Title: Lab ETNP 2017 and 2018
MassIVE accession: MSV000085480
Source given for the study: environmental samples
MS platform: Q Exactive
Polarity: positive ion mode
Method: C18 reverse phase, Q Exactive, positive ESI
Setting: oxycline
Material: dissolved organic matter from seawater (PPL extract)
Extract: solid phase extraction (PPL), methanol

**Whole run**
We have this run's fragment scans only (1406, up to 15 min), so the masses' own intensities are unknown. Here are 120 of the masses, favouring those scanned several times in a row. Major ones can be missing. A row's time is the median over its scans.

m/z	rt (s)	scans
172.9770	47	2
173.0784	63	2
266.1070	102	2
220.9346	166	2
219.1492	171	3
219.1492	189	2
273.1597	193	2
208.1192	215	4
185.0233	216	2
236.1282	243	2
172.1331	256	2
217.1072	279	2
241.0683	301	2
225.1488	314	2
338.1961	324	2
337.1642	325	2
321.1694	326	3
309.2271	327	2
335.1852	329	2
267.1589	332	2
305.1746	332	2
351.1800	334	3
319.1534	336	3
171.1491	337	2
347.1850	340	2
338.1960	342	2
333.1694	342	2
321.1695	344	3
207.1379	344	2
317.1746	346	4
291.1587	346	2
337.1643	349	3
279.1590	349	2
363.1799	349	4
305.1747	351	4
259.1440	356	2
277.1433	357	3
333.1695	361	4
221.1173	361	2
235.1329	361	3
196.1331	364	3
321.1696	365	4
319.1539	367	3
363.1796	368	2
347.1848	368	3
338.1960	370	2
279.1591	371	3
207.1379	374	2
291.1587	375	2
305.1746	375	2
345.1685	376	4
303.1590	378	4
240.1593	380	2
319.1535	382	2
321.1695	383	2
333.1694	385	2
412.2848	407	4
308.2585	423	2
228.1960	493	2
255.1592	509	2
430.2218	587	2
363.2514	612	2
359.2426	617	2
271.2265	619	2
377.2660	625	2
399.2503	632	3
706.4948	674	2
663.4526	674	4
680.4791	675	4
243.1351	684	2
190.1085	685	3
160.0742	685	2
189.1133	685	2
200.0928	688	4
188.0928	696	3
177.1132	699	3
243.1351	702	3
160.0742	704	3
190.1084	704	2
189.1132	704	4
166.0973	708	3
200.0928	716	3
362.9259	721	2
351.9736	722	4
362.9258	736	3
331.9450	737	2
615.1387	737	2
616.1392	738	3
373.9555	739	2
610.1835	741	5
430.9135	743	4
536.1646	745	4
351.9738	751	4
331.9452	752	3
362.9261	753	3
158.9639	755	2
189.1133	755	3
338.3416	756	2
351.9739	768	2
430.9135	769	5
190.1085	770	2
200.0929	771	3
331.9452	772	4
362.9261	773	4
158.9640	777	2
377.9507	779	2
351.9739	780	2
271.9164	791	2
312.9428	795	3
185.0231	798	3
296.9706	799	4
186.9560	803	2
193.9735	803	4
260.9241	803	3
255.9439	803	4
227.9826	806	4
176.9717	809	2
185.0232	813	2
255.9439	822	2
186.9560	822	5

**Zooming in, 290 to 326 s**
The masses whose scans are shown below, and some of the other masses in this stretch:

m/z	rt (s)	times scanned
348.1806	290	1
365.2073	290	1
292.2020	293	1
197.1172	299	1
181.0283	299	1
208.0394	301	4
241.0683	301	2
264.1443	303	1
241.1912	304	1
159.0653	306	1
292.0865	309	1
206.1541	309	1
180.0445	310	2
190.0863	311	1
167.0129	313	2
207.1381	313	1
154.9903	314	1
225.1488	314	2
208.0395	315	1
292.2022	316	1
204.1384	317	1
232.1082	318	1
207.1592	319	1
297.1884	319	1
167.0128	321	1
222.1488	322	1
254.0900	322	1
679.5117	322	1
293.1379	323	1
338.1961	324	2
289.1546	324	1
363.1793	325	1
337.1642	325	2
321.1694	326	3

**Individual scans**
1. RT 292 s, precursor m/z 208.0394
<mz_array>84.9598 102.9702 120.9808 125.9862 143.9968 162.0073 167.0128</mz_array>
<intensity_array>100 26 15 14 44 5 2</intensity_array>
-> Reads as calcium adduct ion (CaC7H10N3O2+). (p = 0.80)

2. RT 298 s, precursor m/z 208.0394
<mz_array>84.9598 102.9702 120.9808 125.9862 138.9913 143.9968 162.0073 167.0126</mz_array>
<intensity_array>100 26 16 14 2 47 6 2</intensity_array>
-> Reads as calcium adduct ion (CaC7H10N3O2+). (p = 0.80)

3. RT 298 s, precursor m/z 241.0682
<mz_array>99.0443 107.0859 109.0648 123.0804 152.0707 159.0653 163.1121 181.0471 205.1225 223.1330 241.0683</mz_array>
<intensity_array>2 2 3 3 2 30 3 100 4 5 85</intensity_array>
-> [M+Na]+ of C9H14O6, probably triacetin, CC(=O)OCC(COC(C)=O)OC(C)=O. (p = 0.89). Likely class: Glycerolipids.
Assigned peaks: 159.0653: C7H11O4+ (C2H3NaO2 lost); 181.0471: C7H10NaO4+ (C2H4O2 lost); 241.0683: precursor
Candidates for C9H14O6 [M+Na]+, with the chance of each: triacetin, CC(=O)OCC(COC(C)=O)OC(C)=O (0.89); none of these (0.11)

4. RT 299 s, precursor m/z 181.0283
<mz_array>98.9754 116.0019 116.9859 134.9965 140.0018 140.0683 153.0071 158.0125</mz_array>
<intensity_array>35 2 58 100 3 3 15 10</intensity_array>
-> Reads as calcium adduct ion (CaC6H9N2O2+). (p = 0.89)

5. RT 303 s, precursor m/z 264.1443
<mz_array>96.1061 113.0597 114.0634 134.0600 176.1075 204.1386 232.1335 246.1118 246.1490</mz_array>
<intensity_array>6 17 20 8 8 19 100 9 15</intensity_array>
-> Ion formula probably C11H22NO6+. The call may need more than this one scan.

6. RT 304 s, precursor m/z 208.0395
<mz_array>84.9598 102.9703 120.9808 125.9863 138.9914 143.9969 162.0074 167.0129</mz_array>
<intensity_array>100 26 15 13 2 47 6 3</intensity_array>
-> Reads as calcium adduct ion (CaC7H10N3O2+). (p = 0.80)

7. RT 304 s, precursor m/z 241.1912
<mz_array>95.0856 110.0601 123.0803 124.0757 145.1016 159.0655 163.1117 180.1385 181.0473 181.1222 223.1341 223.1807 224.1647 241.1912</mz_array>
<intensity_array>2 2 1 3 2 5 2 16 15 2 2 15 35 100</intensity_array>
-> The ion is C13H25N2O2+. (p = 0.98).
Assigned peaks: 95.0856: C7H11+; 110.0601: C6H8NO+; 123.0803: C8H11O+; 124.0757: C7H10NO+; 145.1016: C11H13+; 163.1117: C11H15O+; 180.1385: C11H18NO+ (C2H7NO lost); 181.1222: C11H17O2+ (C2H8N2 lost); 223.1807: C13H23N2O+ (H2O lost); 224.1647: C13H22NO2+ (NH3 lost); 241.1912: precursor

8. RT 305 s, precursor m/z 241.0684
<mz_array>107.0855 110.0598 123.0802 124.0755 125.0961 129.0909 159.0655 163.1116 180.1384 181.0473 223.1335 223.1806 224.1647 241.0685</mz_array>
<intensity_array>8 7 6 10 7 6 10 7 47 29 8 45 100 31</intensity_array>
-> The ion is C9H14NaO6+.

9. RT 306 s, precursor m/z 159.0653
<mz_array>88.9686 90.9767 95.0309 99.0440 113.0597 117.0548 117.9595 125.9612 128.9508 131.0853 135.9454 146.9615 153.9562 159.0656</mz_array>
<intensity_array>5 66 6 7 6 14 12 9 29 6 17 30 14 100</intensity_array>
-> Ion formula probably C7H11O4+. This scan alone may not settle the call. Much of the strong signal is not assigned to this ion.

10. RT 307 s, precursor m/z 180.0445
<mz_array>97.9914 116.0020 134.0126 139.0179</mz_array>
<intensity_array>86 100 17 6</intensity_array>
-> Reads as calcium adduct ion (CaC6H10N3O+). (p = 0.90)

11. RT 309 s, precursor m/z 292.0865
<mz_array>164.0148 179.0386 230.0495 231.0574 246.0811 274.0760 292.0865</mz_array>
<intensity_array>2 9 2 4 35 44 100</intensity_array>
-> Likely formula C12H13N5O2S ([M+H]+, ion C12H14N5O2S+). (p = 0.91).
Assigned peaks: 179.0386: C7H7N4S+; 246.0811: C11H12N5S+ (CH2O2 lost); 274.0760: C12H12N5OS+ (H2O lost); 292.0865: precursor

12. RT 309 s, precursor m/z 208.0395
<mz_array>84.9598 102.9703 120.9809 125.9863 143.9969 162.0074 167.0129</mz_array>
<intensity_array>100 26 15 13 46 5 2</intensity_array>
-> Reads as calcium adduct ion (CaC7H10N3O2+). (p = 0.80)

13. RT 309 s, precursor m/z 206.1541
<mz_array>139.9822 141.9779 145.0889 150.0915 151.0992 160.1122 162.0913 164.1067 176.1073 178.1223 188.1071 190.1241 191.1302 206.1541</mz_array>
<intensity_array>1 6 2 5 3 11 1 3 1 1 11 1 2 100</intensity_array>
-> Ion formula probably C13H20NO+. (p = 0.81).
Assigned peaks: 145.0889: C10H11N+•; 150.0915: C9H12NO+ (C4H8 lost); 151.0992: C9H13NO+•; 160.1122: C11H14N+ (C2H6O lost); 162.0913: C10H12NO+ (C3H8 lost); 164.1067: C10H14NO+ (C3H6 lost); 176.1073: C11H14NO+ (C2H6 lost); 178.1223: C11H16NO+ (C2H4 lost); 191.1302: C12H17NO+•; 206.1541: precursor

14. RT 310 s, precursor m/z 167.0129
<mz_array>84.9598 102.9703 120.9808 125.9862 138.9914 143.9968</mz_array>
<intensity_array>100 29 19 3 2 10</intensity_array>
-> Likely inorganic or metal-containing ion. (p = 0.80)

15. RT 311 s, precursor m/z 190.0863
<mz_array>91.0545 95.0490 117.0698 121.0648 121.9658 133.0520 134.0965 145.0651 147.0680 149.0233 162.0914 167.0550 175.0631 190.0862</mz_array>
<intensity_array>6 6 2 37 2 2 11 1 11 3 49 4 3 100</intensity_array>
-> The ion is C11H12NO2+. (p = 1.00).
Assigned peaks: 91.0545: C7H7+ (C4H5NO2 lost); 95.0490: C6H7O+ (C5H5NO lost); 117.0698: C9H9+ (C2H3NO2 lost); 121.0648: C8H9O+ (C3H3NO lost); 134.0965: C9H12N+ (C2O2 lost); 147.0680: C9H9NO+•; 162.0914: C10H12NO+ (CO lost); 190.0862: precursor

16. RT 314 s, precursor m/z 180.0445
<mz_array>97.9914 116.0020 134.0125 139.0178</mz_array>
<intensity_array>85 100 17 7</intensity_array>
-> Reads as calcium adduct ion (CaC6H10N3O+). (p = 0.90)

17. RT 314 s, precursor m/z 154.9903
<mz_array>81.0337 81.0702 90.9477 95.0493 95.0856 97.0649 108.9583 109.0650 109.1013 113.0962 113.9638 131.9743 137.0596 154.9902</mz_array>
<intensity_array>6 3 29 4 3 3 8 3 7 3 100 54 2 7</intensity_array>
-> Reads as iron adduct ion (FeC4H7N2O+). (p = 0.92)

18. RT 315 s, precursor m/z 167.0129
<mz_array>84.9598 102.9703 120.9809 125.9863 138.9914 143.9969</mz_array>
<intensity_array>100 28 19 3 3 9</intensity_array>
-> Likely inorganic or metal-containing ion. (p = 0.80)

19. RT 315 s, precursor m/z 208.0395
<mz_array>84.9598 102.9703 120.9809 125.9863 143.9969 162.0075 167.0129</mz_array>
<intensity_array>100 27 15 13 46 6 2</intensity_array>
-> Reads as calcium adduct ion (CaC7H10N3O2+). (p = 0.80)

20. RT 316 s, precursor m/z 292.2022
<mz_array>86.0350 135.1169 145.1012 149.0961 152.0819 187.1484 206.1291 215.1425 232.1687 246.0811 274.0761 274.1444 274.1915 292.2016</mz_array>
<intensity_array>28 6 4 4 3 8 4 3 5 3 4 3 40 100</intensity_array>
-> Likely formula C16H25N3O2 ([M+H]+, ion C16H26N3O2+). (p = 0.84).
Assigned peaks: 135.1169: C10H15+; 145.1012: C11H13+; 149.0961: C10H13O+; 152.0819: C7H10N3O+; 187.1484: C14H19+; 206.1291: C11H16N3O+ (C5H10O lost); 215.1425: C15H19O+ (CH7N3O lost); 232.1687: C15H22NO+ (CH4N2O lost); 274.1915: C16H24N3O+ (H2O lost); 292.2016: precursor

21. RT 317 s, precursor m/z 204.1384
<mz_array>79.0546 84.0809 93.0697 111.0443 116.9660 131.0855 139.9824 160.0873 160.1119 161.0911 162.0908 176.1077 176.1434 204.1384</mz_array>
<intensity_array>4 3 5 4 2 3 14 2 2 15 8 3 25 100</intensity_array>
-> The ion is C13H18NO+. (p = 0.95).
Assigned peaks: 79.0546: C6H7+; 84.0809: C5H10N+; 93.0697: C7H9+; 131.0855: C10H11+ (C3H7NO lost); 160.1119: C11H14N+ (C2H4O lost); 162.0908: C10H12NO+ (C3H6 lost); 176.1077: C11H14NO+ (C2H4 lost); 176.1434: C12H18N+ (CO lost); 204.1384: precursor

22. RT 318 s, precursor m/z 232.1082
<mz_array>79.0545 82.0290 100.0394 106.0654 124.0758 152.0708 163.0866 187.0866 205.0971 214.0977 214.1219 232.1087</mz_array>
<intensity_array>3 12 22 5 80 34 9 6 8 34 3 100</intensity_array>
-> Likely formula C12H13N3O2 ([M+H]+, ion C12H14N3O2+). (p = 0.99).
Assigned peaks: 79.0545: C6H7+; 82.0290: C4H4NO+; 100.0394: C4H6NO2+; 106.0654: C7H8N+; 124.0758: C7H10NO+; 152.0708: C8H10NO2+ (C4H4N2 lost); 163.0866: C9H11N2O+ (C3H3NO lost); 187.0866: C11H11N2O+ (CH3NO lost); 205.0971: C11H13N2O2+ (HCN lost); 214.0977: C12H12N3O+ (H2O lost); 232.1087: precursor
Candidates for C12H13N3O2 [M+H]+, with the chance of each: CCc1ccnc(C(=O)NCc2cocn2)c1 (in silico) (0.10); none of these (0.90)

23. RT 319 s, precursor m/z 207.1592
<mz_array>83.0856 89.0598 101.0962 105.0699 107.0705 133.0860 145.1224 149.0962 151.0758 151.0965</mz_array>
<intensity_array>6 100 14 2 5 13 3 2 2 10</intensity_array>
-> C10H22O4, seen as [M+H]+; assigned to Triethylene glycol monobutyl ether, CCCCOCCOCCOCCO. (p = 0.97). Likely class: Organooxygen compounds.
Assigned peaks: 83.0856: C6H11+; 89.0598: C4H9O2+ from *CCOCCO; 101.0962: C6H13O+ from *CCOCCCC; 107.0705: C4H11O3+ from *OCCOCCO; 133.0860: C6H13O3+ from *CCOCCOCCO; 151.0965: C6H15O4+ from *OCCOCCOCCO
Candidates for C10H22O4 [M+H]+, with the chance of each: Triethylene glycol monobutyl ether, CCCCOCCOCCOCCO (0.97); none of these (0.03)

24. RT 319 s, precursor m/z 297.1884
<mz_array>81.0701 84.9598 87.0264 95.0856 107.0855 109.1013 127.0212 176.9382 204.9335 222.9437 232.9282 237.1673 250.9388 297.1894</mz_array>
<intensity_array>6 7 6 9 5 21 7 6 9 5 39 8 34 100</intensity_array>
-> Mass differences fit C2H4O2 to 237.1673. Low-mass fragments fit 109.1013 C8H13+, 107.0855 C8H11+, 95.0856 C7H11+, 81.0701 C6H9+.

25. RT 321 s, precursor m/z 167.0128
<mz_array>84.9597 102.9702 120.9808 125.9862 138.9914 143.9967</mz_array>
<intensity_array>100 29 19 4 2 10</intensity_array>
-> Likely inorganic or metal-containing ion. (p = 0.80)

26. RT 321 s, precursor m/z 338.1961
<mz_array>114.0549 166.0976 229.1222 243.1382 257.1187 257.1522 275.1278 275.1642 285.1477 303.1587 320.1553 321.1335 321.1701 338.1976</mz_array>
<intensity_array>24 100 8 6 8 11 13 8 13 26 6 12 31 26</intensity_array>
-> The ion is C18H28NO5+.

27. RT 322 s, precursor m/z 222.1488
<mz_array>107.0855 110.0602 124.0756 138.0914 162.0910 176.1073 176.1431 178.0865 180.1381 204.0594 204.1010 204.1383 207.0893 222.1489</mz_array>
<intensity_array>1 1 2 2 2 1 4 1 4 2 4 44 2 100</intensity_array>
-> The ion is C13H20NO2+. (p = 1.00).
Assigned peaks: 124.0756: C7H10NO+ (C6H10O lost); 138.0914: C8H12NO+ (C5H8O lost); 176.1431: C12H18N+ (CH2O2 lost); 180.1381: C11H18NO+ (C2H2O lost); 204.1383: C13H18NO+ (H2O lost); 222.1489: precursor

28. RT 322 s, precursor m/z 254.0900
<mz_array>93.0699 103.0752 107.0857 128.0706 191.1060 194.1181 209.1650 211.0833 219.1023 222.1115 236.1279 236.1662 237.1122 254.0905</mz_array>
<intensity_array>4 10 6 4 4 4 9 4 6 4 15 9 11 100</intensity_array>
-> Comes out with scan 22, and together they fit one molecule, C12H13N3O2, as [M+H]+ there and [M+Na]+ here. So this ion is probably C12H13N3NaO2+.

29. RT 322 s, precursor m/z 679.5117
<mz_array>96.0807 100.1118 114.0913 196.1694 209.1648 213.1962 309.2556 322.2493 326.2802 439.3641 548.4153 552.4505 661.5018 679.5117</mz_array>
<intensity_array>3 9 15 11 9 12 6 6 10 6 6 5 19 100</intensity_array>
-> Likely formula C36H66N6O6 ([M+H]+, ion C36H67N6O6+). (p = 0.82).
Assigned peaks: 96.0807: C6H10N+; 100.1118: C6H14N+; 114.0913: C6H12NO+; 196.1694: C12H22NO+; 209.1648: C12H21N2O+; 213.1962: C12H25N2O+; 322.2493: C18H32N3O2+; 326.2802: C18H36N3O2+; 439.3641: C24H47N4O3+; 548.4153: C30H54N5O4+; 661.5018: C36H65N6O5+ (H2O lost); 679.5117: precursor

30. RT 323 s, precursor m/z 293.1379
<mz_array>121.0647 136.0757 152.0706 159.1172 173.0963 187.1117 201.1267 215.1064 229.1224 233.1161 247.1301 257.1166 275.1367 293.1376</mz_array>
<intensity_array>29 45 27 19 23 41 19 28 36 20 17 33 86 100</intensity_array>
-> The ion is C16H21O5+. This scan alone may not settle the call. (p = 0.98).
Assigned peaks: 121.0647: C8H9O+; 159.1172: C12H15+; 173.0963: C12H13O+; 187.1117: C13H15O+; 201.1267: C14H17O+ (C2H4O4 lost); 215.1064: C14H15O2+ (C2H6O3 lost); 229.1224: C15H17O2+ (CH2O2 + H2O lost); 233.1161: C14H17O3+ (C2H4O2 lost); 257.1166: C16H17O3+ (2 H2O lost); 293.1376: precursor

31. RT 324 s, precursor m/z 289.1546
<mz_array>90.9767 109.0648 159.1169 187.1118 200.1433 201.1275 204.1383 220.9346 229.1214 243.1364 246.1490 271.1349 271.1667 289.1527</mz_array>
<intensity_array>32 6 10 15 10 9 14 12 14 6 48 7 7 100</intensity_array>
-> Mass differences fit HNCO to 246.1490. Low-mass fragments fit 159.1169 C12H15+, 109.0648 C7H9O+.

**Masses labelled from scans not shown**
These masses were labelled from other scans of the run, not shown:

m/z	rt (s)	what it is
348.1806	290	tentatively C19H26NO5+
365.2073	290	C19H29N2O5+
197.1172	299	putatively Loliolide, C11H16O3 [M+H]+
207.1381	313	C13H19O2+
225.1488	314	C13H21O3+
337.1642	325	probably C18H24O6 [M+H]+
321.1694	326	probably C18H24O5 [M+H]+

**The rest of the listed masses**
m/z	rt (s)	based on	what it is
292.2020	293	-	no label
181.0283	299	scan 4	probably a calcium adduct ion
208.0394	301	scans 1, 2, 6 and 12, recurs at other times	probably a calcium adduct ion (perhaps background, or a peak's tail)
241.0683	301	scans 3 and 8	likely triacetin, C9H14O6 [M+Na]+
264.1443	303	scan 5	tentatively C11H22NO6+
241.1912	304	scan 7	C13H25N2O2+
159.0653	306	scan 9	tentatively C7H11O4+ (the spectrum may be mixed)
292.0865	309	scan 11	probably C12H13N5O2S [M+H]+
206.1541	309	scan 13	tentatively C13H20NO+
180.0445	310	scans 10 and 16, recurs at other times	probably a calcium adduct ion (perhaps background, or a peak's tail)
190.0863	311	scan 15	C11H12NO2+
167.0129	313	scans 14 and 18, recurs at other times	probably an inorganic or metal-containing ion (perhaps background, or a peak's tail)
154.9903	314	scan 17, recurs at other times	probably an iron adduct ion (perhaps background, or a peak's tail)
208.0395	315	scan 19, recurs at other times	probably a calcium adduct ion (perhaps background, or a peak's tail)
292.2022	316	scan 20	probably C16H25N3O2 [M+H]+
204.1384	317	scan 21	C13H18NO+
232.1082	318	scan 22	probably C12H13N3O2 [M+H]+
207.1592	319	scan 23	Triethylene glycol monobutyl ether, C10H22O4 [M+H]+, usually a lab contaminant
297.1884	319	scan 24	no label
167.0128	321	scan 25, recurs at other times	probably an inorganic or metal-containing ion (perhaps background, or a peak's tail)
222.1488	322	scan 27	C13H20NO2+
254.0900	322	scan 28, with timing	probably [M+Na]+ of the molecule that gives 232.1082 (C12H13N3O2)
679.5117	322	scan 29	probably C36H66N6O6 [M+H]+
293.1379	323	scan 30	probably C16H21O5+
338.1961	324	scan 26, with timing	probably [M+NH4]+ of the molecule that gives 321.1694 (C18H24O5)
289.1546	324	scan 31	no label
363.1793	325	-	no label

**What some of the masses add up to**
- At 318 s, 2 masses probably come from one molecule, C12H13N3O2: 232.1082 [M+H]+ and 254.0900 [M+Na]+.
- At 326 s, 2 masses probably come from one molecule, C18H24O5: 321.1694 [M+H]+ and 338.1961 [M+NH4]+.